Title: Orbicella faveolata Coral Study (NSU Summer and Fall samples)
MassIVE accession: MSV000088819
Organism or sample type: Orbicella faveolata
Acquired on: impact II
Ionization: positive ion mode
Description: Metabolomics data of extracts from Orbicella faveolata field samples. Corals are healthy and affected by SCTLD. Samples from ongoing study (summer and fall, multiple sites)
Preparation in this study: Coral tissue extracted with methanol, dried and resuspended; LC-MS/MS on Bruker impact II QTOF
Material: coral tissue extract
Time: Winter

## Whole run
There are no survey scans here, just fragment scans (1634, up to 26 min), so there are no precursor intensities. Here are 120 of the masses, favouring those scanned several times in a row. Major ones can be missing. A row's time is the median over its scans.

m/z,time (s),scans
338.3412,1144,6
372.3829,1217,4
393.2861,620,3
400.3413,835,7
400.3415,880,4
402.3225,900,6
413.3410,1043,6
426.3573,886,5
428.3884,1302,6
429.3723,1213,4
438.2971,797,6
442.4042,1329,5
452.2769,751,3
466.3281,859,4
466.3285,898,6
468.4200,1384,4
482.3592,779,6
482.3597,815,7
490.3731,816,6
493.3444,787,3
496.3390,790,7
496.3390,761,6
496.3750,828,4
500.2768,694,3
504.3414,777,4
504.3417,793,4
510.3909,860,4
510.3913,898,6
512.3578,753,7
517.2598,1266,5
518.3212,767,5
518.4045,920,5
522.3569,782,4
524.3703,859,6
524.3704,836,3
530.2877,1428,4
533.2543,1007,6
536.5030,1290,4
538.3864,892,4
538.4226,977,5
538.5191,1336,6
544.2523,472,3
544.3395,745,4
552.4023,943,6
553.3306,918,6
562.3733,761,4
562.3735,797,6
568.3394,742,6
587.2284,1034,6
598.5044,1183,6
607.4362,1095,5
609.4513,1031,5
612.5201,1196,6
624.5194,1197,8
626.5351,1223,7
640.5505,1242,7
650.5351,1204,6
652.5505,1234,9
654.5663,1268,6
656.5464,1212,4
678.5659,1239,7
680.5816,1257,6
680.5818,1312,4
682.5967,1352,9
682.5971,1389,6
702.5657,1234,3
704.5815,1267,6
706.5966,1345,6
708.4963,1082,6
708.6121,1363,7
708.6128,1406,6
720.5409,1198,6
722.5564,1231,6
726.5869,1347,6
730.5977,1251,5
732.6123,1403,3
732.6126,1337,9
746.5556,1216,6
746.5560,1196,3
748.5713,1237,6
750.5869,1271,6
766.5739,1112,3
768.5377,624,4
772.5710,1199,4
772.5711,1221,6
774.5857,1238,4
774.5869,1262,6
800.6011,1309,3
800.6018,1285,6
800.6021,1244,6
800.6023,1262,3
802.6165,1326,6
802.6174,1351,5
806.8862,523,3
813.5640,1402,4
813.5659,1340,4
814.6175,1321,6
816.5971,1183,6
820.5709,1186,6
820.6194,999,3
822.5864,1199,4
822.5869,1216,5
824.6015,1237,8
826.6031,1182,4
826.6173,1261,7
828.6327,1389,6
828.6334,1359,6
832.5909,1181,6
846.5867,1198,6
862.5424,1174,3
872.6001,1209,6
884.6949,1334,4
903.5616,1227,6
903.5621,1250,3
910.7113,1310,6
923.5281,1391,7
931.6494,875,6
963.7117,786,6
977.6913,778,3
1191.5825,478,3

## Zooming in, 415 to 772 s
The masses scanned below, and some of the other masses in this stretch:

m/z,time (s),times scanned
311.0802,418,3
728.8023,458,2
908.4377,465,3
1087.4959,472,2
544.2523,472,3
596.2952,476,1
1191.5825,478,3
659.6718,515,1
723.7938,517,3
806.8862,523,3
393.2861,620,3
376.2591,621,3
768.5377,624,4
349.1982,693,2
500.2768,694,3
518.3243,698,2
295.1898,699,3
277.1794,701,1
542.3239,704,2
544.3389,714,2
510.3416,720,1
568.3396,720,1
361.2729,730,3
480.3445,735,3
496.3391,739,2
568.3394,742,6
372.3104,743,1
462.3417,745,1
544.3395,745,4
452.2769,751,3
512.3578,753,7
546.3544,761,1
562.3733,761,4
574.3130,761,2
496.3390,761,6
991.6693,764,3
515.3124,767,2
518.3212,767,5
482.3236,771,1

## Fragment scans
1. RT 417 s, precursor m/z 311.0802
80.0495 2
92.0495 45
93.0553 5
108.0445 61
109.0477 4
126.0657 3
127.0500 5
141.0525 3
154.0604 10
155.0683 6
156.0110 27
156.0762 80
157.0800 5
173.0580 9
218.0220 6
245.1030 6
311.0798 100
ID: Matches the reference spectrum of Sulfadimethoxine. Formula C12H14N4O4S, ion [M+H]+, structure S(=O)(=O)(Nc1cc(OC)nc(OC)n1)c1ccc(N)cc1. Ambiguous: Sulfadoxine (COc1ncnc(NS(=O)(=O)c2ccc(N)cc2)c1OC) fits too. Compound class: Benzenoids / Benzene and substituted derivatives.
Peak assignments:
80.0495 C5H6N+
92.0495 C6H6N+
108.0445 C6H6NO+
126.0657 C5H8N3O+
127.0500 C5H7N2O2+
154.0604 C6H8N3O2+
156.0110 C6H6NO2S+
156.0762 C6H10N3O2+
173.0580 C9H7N3O+•
245.1030 C12H13N4O2+ loss of H2O2S
311.0798 precursor

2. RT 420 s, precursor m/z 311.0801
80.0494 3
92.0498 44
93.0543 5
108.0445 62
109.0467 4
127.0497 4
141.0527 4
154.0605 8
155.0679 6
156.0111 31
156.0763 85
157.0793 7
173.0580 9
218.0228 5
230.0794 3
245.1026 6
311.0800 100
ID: Sulfadimethoxine, C12H14N4O4S, [M+H]+, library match (level 2). SMILES c1(OC)nc(NS(=O)(=O)c2ccc(N)cc2)cc(OC)n1 Could also be Sulfadoxine (COc1ncnc(NS(=O)(=O)c2ccc(N)cc2)c1OC). Compound class: Benzenoids / Benzene and substituted derivatives.
Peak assignments:
80.0494 C5H6N+
92.0498 C6H6N+
108.0445 C6H6NO+
127.0497 C5H7N2O2+
154.0605 C6H8N3O2+
156.0111 C6H6NO2S+
156.0763 C6H10N3O2+
173.0580 C9H7N3O+•
218.0228 C6H8N3O4S+ loss of C6H7N
245.1026 C12H13N4O2+ loss of H2O2S
311.0800 precursor

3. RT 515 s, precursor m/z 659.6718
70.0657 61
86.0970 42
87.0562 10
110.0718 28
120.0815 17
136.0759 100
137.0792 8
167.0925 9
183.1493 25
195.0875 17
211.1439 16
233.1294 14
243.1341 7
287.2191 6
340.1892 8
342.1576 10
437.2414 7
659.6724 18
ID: Fragments with one fitting formula: 136.0759 C8H10NO+, 120.0815 C8H10N+, 86.0970 C5H12N+, 70.0657 C4H8N+. Often a marker: 136.0759 (tyrosine immonium), 120.0815 (phenylalanine immonium), 70.0657 (proline immonium); isomers are possible. No formula scored well. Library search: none.

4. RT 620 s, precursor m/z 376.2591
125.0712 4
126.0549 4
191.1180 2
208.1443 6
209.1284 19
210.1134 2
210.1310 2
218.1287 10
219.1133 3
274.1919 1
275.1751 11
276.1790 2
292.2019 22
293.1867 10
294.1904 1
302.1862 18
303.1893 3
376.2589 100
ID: Ion formula C21H34N3O3+; adduct and structure open. Class: Benzene and substituted derivatives.
Peak assignments:
125.0712 C6H9N2O+
126.0549 C6H8NO2+
191.1180 C11H15N2O+
208.1443 C11H18N3O+
209.1284 C11H17N2O2+
210.1134 C11H16NO3+
218.1287 C12H16N3O+
219.1133 C12H15N2O2+
274.1919 C16H24N3O+
275.1751 C16H23N2O2+
292.2019 C16H26N3O2+ loss of C5H8O
293.1867 C16H25N2O3+ loss of C5H9N
302.1862 C17H24N3O2+ loss of C4H10O
376.2589 precursor

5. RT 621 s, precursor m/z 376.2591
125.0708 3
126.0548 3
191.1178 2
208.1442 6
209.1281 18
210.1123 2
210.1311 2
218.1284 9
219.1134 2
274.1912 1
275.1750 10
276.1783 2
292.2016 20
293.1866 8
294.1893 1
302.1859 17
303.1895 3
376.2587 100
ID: Ion formula C21H34N3O3+; adduct and structure open. Class: Benzene and substituted derivatives.
Peak assignments:
125.0708 C6H9N2O+
126.0548 C6H8NO2+
191.1178 C11H15N2O+
208.1442 C11H18N3O+
209.1281 C11H17N2O2+
210.1123 C11H16NO3+
218.1284 C12H16N3O+
219.1134 C12H15N2O2+
274.1912 C16H24N3O+
275.1750 C16H23N2O2+
292.2016 C16H26N3O2+ loss of C5H8O
293.1866 C16H25N2O3+ loss of C5H9N
302.1859 C17H24N3O2+ loss of C4H10O
376.2587 precursor

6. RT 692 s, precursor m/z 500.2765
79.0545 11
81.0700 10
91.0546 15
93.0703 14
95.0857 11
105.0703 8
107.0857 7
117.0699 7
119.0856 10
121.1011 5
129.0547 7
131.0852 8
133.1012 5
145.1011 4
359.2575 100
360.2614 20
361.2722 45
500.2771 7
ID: Level 3: LPE 20:5 | C25H42NO7P | [M+H]+.
Peak assignments:
79.0545 C6H7+
81.0700 C6H9+
91.0546 C7H7+
93.0703 C7H9+
95.0857 C7H11+
105.0703 C8H9+
107.0857 C8H11+
117.0699 C9H9+
119.0856 C9H11+
121.1011 C9H13+
129.0547 C6H9O3+
131.0852 C10H11+
133.1012 C10H13+
145.1011 C11H13+
359.2575 C23H35O3+
500.2771 precursor

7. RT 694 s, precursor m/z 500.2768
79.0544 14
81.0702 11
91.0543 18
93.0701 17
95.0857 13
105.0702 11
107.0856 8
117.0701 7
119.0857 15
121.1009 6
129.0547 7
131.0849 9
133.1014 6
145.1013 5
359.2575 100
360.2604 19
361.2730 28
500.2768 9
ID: Lipid: LPE 20:5 (C25H42NO7P, [M+H]+).
Peak assignments:
79.0544 C6H7+
81.0702 C6H9+
91.0543 C7H7+
93.0701 C7H9+
95.0857 C7H11+
105.0702 C8H9+
107.0856 C8H11+
117.0701 C9H9+
119.0857 C9H11+
121.1009 C9H13+
129.0547 C6H9O3+
131.0849 C10H11+
133.1014 C10H13+
145.1013 C11H13+
359.2575 C23H35O3+
361.2730 C23H37O3+
500.2768 precursor

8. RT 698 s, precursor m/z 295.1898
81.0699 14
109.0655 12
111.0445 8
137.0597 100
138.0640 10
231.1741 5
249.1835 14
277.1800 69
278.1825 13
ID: Likely formula C17H26O4 ([M+H]+, ion C17H27O4+).
Peak assignments:
81.0699 C6H9+
109.0655 C7H9O+
111.0445 C6H7O2+
137.0597 C8H9O2+
231.1741 C16H23O+ loss of CH2O2 + H2O
277.1800 C17H25O3+ loss of H2O

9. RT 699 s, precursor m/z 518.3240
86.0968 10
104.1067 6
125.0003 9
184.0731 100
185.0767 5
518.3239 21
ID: Level 3: LPC 18:3 | C26H48NO7P | [M+H]+.
Peak assignments:
86.0968 C5H12N+
104.1067 C5H14NO+
125.0003 C2H6O4P+
184.0731 C5H15NO4P+
518.3239 precursor

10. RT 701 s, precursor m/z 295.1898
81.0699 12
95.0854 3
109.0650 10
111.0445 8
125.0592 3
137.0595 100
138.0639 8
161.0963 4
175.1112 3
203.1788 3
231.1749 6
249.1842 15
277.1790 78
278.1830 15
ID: Likely formula C17H26O4 ([M+H]+, ion C17H27O4+).
Peak assignments:
81.0699 C6H9+
109.0650 C7H9O+
111.0445 C6H7O2+
137.0595 C8H9O2+
161.0963 C11H13O+
231.1749 C16H23O+ loss of CH2O2 + H2O
249.1842 C16H25O2+ loss of CH2O2
277.1790 C17H25O3+ loss of H2O

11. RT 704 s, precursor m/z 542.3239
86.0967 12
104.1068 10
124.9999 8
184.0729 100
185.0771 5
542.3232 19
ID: Level 3: LPC 20:5 | C28H48NO7P | [M+H]+.
Peak assignments:
86.0967 C5H12N+
104.1068 C5H14NO+
124.9999 C2H6O4P+
184.0729 C5H15NO4P+
542.3232 precursor

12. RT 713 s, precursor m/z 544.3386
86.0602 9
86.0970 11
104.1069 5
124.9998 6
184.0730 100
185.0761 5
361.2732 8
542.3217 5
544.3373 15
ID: Lipid: LPC 20:4 (C28H50NO7P, [M+H]+).
Peak assignments:
86.0602 C4H8NO+
86.0970 C5H12N+
104.1069 C5H14NO+
124.9998 C2H6O4P+
184.0730 C5H15NO4P+
361.2732 C23H37O3+
544.3373 precursor

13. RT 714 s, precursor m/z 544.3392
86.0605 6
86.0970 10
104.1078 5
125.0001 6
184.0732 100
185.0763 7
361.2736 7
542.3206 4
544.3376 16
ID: Level 3: LPC 20:4 | C28H50NO7P | [M+H]+.
Peak assignments:
86.0605 C4H8NO+
86.0970 C5H12N+
104.1078 C5H14NO+
125.0001 C2H6O4P+
184.0732 C5H15NO4P+
361.2736 C23H37O3+
544.3376 precursor

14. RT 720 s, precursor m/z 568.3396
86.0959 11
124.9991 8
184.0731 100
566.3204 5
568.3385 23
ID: Ion formula C30H51NO7P+; adduct and structure open. Class: Glycerophospholipids.
Peak assignments:
86.0959 C5H12N+
124.9991 C2H6O4P+
184.0731 C5H15NO4P+
568.3385 precursor

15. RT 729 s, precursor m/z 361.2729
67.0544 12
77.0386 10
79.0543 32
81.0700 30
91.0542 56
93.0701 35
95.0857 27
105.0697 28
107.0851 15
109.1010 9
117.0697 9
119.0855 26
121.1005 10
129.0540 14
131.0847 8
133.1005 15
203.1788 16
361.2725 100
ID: Ion formula C23H37O3+; adduct and structure open. Class: Fatty Acyls.
Peak assignments:
67.0544 C5H7+
77.0386 C6H5+
79.0543 C6H7+
81.0700 C6H9+
91.0542 C7H7+
93.0701 C7H9+
95.0857 C7H11+
105.0697 C8H9+
107.0851 C8H11+
109.1010 C8H13+
117.0697 C9H9+
119.0855 C9H11+
121.1005 C9H13+
129.0540 C6H9O3+
131.0847 C10H11+
133.1005 C10H13+
203.1788 C15H23+
361.2725 precursor

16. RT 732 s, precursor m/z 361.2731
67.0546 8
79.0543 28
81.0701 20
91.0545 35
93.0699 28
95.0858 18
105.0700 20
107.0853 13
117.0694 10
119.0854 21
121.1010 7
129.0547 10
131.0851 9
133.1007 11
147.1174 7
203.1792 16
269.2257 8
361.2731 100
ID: Ion formula C23H37O3+; adduct and structure open. Class: Fatty Acyls.
Peak assignments:
67.0546 C5H7+
79.0543 C6H7+
81.0701 C6H9+
91.0545 C7H7+
93.0699 C7H9+
95.0858 C7H11+
105.0700 C8H9+
107.0853 C8H11+
117.0694 C9H9+
119.0854 C9H11+
121.1010 C9H13+
129.0547 C6H9O3+
131.0851 C10H11+
133.1007 C10H13+
147.1174 C11H15+
203.1792 C15H23+
269.2257 C20H29+ loss of C3H8O3
361.2731 precursor

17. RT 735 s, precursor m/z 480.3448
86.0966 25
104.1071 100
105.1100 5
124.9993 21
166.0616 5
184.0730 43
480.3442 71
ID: Ion formula C24H51NO6P+; adduct and structure open. Class: Glycerophospholipids.
Peak assignments:
86.0966 C5H12N+
104.1071 C5H14NO+
124.9993 C2H6O4P+
184.0730 C5H15NO4P+
480.3442 precursor

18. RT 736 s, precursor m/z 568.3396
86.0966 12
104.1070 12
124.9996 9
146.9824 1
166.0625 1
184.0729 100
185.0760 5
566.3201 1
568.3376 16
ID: Fragments are those of a lysophosphatidylcholine. Mass fits LPC 22:6, C30H50NO7P, as [M+H]+.
Peak assignments:
86.0966 C5H12N+
104.1070 C5H14NO+
124.9996 C2H6O4P+
184.0729 C5H15NO4P+
568.3376 precursor

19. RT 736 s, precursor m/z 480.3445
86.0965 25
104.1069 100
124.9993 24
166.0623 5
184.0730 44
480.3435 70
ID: Ion formula C24H51NO6P+; adduct and structure open. Class: Glycerophospholipids.
Peak assignments:
86.0965 C5H12N+
104.1069 C5H14NO+
124.9993 C2H6O4P+
166.0623 C5H13NO3P+
184.0730 C5H15NO4P+
480.3435 precursor

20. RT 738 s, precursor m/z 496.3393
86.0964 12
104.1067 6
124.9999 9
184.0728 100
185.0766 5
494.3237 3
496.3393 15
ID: LPC 16:0, C24H50NO7P, [M+H]+; lysophosphatidylcholine by its class-specific fragments. The spectrum gives chain length, not branching or attachment site.
Peak assignments:
86.0964 C5H12N+
104.1067 C5H14NO+
124.9999 C2H6O4P+
184.0728 C5H15NO4P+
496.3393 precursor

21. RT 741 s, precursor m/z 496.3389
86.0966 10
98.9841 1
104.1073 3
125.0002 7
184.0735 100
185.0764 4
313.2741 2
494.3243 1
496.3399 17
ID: LPC 16:0, C24H50NO7P, [M+H]+; lysophosphatidylcholine by its class-specific fragments.
Peak assignments:
86.0966 C5H12N+
125.0002 C2H6O4P+
184.0735 C5H15NO4P+
496.3399 precursor

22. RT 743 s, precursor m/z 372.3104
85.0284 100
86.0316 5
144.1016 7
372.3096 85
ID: Ion formula C21H42NO4+; adduct and structure open. Class: Fatty Acyls.
Peak assignments:
85.0284 C4H5O2+
144.1016 C7H14NO2+
372.3096 precursor

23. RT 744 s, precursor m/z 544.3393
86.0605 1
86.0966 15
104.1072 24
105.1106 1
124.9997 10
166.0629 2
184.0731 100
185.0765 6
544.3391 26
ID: LPC 20:4, C28H50NO7P, [M+H]+; lysophosphatidylcholine by its class-specific fragments.
Peak assignments:
86.0966 C5H12N+
104.1072 C5H14NO+
124.9997 C2H6O4P+
184.0731 C5H15NO4P+
544.3391 precursor

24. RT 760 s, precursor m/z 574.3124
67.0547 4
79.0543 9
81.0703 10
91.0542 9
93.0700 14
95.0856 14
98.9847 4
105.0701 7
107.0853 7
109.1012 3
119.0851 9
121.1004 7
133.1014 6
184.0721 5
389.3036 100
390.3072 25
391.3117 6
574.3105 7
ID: Ion formula C28H49NO9P+; adduct and structure open. Class: Glycerophospholipids.
Peak assignments:
79.0543 C6H7+
81.0703 C6H9+
91.0542 C7H7+
93.0700 C7H9+
95.0856 C7H11+
98.9847 H4O4P+
105.0701 C8H9+
107.0853 C8H11+
119.0851 C9H11+
121.1004 C9H13+
133.1014 C10H13+
389.3036 C25H41O3+
574.3105 precursor

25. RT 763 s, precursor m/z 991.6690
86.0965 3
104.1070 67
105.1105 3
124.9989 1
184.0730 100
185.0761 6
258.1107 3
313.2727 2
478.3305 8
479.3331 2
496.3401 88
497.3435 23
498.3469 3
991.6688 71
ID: Ion formula C48H101N2O14P2+; adduct and structure open. Class: Glycerophospholipids.
Peak assignments:
104.1070 C5H14NO+
184.0730 C5H15NO4P+
496.3401 C24H51NO7P+
991.6688 precursor

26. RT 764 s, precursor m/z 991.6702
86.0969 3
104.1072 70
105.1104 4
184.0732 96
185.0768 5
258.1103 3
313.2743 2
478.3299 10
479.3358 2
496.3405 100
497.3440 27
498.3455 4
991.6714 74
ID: Ion formula C48H101N2O14P2+; adduct and structure open. Class: Glycerophospholipids.
Peak assignments:
104.1072 C5H14NO+
184.0732 C5H15NO4P+
991.6714 precursor

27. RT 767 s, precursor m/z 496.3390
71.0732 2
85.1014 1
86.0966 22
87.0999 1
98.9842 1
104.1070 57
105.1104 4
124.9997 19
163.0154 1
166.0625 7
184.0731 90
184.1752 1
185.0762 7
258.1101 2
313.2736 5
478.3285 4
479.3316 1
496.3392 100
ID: [M+H]+ of LPC 16:0, C24H50NO7P (rule-based lipid annotation).
Peak assignments:
86.0966 C5H12N+
104.1070 C5H14NO+
124.9997 C2H6O4P+
166.0625 C5H13NO3P+
184.0731 C5H15NO4P+
313.2736 C19H37O3+
478.3285 C24H49NO6P+ loss of H2O
496.3392 precursor

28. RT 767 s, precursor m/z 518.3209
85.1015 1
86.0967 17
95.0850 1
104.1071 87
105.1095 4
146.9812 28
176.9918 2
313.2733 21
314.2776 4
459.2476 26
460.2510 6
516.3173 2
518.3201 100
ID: C24H50NO7P, seen as [M+Na]+: LPC 16:0. Compound class: lysophosphatidylcholine.
Peak assignments:
86.0967 C5H12N+
95.0850 C7H11+
104.1071 C5H14NO+
146.9812 C2H5NaO4P+
313.2733 C19H37O3+
459.2476 C21H41NaO7P+ loss of C3H9N

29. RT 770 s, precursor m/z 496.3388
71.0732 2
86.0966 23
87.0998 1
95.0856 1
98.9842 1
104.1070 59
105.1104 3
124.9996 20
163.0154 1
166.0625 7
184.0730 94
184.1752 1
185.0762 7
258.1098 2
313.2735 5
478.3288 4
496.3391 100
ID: lysophosphatidylcholine; LPC 16:0; C24H50NO7P; [M+H]+.
Peak assignments:
86.0966 C5H12N+
104.1070 C5H14NO+
124.9996 C2H6O4P+
166.0625 C5H13NO3P+
184.0730 C5H15NO4P+
313.2735 C19H37O3+
478.3288 C24H49NO6P+ loss of H2O
496.3391 precursor

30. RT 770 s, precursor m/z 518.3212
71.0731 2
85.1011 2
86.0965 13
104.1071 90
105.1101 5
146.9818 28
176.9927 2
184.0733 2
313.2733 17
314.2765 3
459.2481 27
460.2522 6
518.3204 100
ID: Lipid LPC 16:0 (C24H50NO7P, [M+Na]+), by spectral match. (lysophosphatidylcholine).
Peak assignments:
86.0965 C5H12N+
104.1071 C5H14NO+
146.9818 C2H5NaO4P+
313.2733 C19H37O3+
459.2481 C21H41NaO7P+ loss of C3H9N
518.3204 precursor

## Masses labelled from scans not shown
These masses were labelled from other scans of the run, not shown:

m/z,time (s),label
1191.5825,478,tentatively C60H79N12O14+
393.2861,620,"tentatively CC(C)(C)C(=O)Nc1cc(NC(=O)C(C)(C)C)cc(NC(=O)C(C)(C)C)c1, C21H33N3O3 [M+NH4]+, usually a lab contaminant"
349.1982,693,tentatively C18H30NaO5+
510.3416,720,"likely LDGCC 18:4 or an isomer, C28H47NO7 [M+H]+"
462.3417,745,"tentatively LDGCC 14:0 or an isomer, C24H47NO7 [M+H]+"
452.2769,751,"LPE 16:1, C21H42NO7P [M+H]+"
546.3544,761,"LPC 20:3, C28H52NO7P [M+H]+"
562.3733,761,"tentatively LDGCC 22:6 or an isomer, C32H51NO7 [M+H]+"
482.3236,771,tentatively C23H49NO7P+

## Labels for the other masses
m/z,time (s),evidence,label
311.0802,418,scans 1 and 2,"putatively Sulfadimethoxine or an isomer, C12H14N4O4S [M+H]+, often an added standard"
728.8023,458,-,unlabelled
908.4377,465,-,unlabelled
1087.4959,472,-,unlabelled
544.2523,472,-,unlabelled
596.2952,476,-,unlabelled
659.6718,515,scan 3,unlabelled
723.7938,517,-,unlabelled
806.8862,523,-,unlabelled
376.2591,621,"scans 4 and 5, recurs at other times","C21H34N3O3+ (perhaps background, or a peak's tail)"
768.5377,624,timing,"probably [2M+NH4]+ of the molecule that gives 393.2861 (C21H33N3O3), usually a lab contaminant"
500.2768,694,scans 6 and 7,"LPE 20:5, C25H42NO7P [M+H]+"
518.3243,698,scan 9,"LPC 18:3, C26H48NO7P [M+H]+"
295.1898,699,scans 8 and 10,probably C17H26O4 [M+H]+
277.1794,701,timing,probably [M+H-H2O]+ of the molecule that gives 295.1898 (C17H26O4)
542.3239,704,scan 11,"LPC 20:5, C28H48NO7P [M+H]+"
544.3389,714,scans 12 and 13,"LPC 20:4, C28H50NO7P [M+H]+"
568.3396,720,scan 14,C30H51NO7P+
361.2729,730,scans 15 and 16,C23H37O3+
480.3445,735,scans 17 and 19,C24H51NO6P+
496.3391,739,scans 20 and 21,"LPC 16:0, C24H50NO7P [M+H]+"
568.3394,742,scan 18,"LPC 22:6, C30H50NO7P [M+H]+"
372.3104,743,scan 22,C21H42NO4+
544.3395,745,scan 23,"LPC 20:4, C28H50NO7P [M+H]+"
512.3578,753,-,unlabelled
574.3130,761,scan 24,C28H49NO9P+
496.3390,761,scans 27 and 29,"LPC 16:0, C24H50NO7P [M+H]+"
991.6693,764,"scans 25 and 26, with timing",probably [2M+H]+ of the molecule that gives 496.3390 (LPC 16:0)
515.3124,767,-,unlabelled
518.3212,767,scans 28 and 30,"putatively LPC 16:0, C24H50NO7P [M+Na]+"

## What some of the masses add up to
- At 620 s, 2 masses probably come from one molecule, tentatively CC(C)(C)C(=O)Nc1cc(NC(=O)C(C)(C)C)cc(NC(=O)C(C)(C)C)c1 (C21H33N3O3), usually a lab contaminant: 393.2861 [M+NH4]+ and 768.5377 [2M+NH4]+.
- At 699 s, 2 masses probably come from one molecule, C17H26O4: 295.1898 [M+H]+ and 277.1794 [M+H-H2O]+.
- At 761 s, 2 masses probably come from one molecule, LPC 16:0 (C24H50NO7P): 496.3390 [M+H]+ and 991.6693 [2M+H]+.